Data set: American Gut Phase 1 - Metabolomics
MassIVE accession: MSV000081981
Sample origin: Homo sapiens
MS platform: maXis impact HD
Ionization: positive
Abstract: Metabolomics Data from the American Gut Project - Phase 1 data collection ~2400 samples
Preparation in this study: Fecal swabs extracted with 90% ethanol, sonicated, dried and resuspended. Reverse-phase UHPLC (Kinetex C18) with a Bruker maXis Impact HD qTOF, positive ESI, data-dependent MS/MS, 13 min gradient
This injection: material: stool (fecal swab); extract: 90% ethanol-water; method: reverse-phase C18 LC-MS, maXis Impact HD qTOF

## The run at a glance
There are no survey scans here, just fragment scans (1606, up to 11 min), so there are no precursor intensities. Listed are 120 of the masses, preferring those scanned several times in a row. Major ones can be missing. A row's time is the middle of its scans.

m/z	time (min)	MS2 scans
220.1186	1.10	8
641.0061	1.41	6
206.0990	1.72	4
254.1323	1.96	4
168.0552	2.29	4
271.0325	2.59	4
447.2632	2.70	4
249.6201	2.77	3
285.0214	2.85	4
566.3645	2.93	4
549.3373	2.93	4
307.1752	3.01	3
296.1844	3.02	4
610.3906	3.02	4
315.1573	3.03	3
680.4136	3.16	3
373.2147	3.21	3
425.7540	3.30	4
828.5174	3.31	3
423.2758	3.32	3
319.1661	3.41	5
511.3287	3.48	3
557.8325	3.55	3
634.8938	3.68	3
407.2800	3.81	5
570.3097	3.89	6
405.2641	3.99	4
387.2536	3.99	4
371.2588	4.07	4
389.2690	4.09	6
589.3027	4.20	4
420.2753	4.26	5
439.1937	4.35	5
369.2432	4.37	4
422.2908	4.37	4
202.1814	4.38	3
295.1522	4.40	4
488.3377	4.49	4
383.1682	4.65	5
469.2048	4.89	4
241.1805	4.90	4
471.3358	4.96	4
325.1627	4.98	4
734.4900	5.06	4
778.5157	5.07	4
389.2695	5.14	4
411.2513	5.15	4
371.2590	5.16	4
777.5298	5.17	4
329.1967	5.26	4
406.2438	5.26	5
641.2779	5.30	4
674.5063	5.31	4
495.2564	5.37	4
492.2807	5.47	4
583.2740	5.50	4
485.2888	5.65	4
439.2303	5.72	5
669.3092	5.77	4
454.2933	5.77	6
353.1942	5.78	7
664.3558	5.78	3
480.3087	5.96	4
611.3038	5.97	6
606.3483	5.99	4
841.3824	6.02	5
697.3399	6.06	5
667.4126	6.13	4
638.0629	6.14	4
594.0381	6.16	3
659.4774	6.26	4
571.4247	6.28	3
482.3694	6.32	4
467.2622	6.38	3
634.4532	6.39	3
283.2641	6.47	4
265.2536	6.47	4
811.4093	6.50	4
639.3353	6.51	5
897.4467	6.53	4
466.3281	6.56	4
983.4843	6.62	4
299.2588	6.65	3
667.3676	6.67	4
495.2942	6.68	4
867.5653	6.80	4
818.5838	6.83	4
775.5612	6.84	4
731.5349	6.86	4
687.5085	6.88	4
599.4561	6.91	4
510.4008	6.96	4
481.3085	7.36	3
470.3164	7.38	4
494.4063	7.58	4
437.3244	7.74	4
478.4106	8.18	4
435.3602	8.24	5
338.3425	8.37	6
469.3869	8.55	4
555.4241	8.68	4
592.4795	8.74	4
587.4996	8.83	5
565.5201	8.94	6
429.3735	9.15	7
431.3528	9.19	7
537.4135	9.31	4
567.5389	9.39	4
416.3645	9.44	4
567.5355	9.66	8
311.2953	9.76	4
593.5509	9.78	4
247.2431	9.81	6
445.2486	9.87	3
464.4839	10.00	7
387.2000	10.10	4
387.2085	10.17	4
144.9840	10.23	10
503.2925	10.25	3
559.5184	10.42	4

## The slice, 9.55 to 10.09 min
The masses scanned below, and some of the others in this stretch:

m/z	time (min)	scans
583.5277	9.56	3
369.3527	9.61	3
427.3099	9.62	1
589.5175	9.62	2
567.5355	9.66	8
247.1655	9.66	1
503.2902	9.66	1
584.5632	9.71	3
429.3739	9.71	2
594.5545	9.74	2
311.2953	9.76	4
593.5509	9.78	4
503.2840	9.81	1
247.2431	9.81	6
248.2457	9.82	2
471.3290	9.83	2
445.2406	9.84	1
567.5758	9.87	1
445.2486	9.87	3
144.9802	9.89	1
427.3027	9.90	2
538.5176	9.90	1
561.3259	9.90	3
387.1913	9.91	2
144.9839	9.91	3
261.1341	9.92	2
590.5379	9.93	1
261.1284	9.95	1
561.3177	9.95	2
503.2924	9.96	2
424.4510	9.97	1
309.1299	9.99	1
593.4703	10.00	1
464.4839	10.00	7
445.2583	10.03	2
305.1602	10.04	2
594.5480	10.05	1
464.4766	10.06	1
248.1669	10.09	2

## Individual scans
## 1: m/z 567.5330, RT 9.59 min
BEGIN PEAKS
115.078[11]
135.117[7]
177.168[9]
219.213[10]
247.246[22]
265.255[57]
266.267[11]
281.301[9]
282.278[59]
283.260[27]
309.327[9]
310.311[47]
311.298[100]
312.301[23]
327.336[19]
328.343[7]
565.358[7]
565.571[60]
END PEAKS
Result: Tentative composition C36H71O4+. A better scan would help confirm this. Some main peaks are unassigned, so the spectrum may be mixed.

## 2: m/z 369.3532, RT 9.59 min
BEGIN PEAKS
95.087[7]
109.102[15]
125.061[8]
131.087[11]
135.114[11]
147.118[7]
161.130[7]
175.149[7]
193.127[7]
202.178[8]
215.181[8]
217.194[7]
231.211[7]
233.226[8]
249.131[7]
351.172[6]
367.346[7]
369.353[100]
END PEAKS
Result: Composition C27H45+; not identified further. A better scan would help confirm this.

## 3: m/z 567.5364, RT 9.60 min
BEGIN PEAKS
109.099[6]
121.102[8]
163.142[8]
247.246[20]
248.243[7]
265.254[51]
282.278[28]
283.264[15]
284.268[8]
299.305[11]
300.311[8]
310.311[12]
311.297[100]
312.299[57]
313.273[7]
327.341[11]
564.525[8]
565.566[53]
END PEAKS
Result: Tentative composition C36H71O4+. A better scan would help confirm this.

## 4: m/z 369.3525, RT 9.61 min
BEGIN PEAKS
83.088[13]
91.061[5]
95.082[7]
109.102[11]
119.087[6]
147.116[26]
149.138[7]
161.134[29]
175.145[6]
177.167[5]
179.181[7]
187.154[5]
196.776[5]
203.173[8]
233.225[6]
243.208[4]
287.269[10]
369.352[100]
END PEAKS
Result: Assigned product ions: 233.225 C17H29+, 147.116 C11H15+. Tentative composition C27H45+.

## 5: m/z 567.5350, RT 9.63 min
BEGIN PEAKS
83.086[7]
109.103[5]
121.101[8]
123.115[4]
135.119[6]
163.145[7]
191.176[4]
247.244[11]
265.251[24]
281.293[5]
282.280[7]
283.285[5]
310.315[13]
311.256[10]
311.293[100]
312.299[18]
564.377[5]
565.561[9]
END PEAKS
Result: Composition C36H71O4+; not identified further. Estimated probability 0.97. Class: Fatty Acyls. A better scan would help confirm this.

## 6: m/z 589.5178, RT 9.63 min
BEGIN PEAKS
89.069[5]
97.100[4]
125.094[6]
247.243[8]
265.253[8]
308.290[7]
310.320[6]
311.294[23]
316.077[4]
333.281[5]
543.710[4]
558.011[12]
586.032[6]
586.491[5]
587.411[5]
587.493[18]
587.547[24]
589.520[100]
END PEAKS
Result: Composition C36H70NaO4+; not identified further. This ion alone may not settle the call.

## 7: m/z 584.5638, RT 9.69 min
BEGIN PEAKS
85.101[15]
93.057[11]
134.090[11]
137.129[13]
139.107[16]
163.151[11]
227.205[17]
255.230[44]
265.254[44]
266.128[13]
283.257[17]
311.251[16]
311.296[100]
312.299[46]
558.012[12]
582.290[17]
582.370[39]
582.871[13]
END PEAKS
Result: Tentative composition C36H74NO4+. A better scan would help confirm this.

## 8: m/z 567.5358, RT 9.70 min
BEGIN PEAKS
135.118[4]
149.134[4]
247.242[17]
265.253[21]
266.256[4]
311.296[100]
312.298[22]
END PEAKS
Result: Composition C36H71O4+; not identified further. A better scan would help confirm this.

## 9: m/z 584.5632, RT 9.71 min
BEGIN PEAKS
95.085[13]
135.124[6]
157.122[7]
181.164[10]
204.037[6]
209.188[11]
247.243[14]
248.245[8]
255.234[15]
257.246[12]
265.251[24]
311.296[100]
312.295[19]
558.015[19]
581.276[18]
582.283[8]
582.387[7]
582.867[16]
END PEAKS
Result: Fragments: 265.251 C18H33O+, 257.246 C16H33O2+, 247.243 C18H31+, 157.122 C9H17O2+, 95.085 C7H11+. Tentative composition C36H74NO4+.

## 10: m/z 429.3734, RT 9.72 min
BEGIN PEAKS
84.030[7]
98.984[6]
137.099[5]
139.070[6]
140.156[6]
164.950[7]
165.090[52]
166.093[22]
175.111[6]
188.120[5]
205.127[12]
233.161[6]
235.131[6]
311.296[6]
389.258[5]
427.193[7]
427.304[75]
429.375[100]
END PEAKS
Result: No formula scored well. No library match.

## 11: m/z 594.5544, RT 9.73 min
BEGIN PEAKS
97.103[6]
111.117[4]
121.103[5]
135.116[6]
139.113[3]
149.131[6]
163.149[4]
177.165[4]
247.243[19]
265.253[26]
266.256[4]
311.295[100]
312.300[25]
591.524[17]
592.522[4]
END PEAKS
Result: Composition C38H73O4+; not identified further. Estimated probability 0.95. Class: Fatty Acyls. What was isolated is the M+1 isotope of that ion.

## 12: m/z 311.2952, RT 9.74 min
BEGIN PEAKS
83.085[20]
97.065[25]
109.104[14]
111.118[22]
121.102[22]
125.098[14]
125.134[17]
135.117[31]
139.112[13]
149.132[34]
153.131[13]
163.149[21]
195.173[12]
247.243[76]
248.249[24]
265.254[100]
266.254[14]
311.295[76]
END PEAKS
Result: Fragment formulas: 149.132 C11H17+, 135.117 C10H15+. Composition C20H39O2+; not identified further. Possibly formed in the source.

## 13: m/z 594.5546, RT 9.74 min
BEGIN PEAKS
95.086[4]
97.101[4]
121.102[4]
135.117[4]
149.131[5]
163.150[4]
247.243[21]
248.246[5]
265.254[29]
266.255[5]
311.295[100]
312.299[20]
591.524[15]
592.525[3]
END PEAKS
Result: Composition C38H73O4+; not identified further. Estimated probability 0.95. Class: Fatty Acyls. What was isolated is the M+1 isotope of that ion.

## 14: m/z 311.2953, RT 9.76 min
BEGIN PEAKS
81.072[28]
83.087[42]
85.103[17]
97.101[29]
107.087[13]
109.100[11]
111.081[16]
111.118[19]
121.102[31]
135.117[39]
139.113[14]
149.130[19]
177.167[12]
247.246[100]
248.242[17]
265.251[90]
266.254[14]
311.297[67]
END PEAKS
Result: Low-mass fragments fit 111.118 C8H15+, 111.081 C7H11O+, 109.100 C8H13+, 97.101 C7H13+. No formula scored well. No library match.

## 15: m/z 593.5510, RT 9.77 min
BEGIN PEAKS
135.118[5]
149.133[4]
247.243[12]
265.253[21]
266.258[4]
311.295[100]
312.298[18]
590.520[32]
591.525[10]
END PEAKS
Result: Composition C38H73O4+; not identified further. A better scan would help confirm this. Estimated probability 0.94.

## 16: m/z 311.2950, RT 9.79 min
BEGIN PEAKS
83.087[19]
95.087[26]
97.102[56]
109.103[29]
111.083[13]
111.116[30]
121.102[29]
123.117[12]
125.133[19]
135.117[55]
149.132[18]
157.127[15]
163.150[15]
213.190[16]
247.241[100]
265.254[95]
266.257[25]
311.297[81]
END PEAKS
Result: Neutral losses: C2H6O to 265.254. Low-mass fragments fit 123.117 C9H15+, 111.116 C8H15+, 97.102 C7H13+. No formula scored well. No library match.

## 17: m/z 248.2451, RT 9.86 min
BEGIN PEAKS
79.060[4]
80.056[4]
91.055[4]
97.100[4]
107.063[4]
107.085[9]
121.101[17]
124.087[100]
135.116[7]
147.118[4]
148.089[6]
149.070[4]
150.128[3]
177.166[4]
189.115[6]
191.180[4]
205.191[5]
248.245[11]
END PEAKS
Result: No formula scored well. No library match.

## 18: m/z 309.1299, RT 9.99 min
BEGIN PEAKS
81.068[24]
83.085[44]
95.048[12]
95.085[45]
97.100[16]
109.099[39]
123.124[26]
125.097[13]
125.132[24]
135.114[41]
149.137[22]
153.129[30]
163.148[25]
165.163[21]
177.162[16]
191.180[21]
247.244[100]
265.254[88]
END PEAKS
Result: Low-mass fragments fit 125.132 C9H17+, 125.097 C8H13O+, 95.085 C7H11+, 83.085 C6H11+. No formula scored well. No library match.

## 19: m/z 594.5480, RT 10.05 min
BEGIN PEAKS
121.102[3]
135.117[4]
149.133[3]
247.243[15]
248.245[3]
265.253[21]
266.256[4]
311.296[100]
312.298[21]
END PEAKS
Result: Tentative formulas, best first: C37H72NO4+ 0.30. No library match.

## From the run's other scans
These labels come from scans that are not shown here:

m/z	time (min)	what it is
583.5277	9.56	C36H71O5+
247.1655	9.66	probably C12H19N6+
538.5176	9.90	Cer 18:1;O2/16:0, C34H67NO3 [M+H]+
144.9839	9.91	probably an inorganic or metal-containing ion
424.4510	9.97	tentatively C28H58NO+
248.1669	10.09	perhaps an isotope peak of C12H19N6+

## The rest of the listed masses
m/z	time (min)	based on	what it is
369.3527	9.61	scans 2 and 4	probably C27H45+
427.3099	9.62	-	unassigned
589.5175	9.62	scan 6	probably C36H70NaO4+
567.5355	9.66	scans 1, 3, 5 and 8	tentatively C36H71O4+ (the spectrum may be mixed)
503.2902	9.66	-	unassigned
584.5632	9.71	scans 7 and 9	tentatively C36H74NO4+
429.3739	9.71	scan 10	unassigned
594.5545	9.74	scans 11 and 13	perhaps an isotope peak of C38H73O4+
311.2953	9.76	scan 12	probably C20H39O2+
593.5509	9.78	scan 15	probably C38H73O4+
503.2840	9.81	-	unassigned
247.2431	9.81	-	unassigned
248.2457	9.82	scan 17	unassigned
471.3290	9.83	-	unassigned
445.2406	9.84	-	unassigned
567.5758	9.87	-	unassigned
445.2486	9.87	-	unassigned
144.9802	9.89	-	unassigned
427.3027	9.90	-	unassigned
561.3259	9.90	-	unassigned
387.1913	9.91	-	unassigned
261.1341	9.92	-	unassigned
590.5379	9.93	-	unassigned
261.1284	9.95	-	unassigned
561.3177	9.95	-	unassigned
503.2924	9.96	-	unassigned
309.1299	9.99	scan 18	unassigned
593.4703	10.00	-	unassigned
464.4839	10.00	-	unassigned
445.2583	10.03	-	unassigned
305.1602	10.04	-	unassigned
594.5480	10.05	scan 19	unassigned
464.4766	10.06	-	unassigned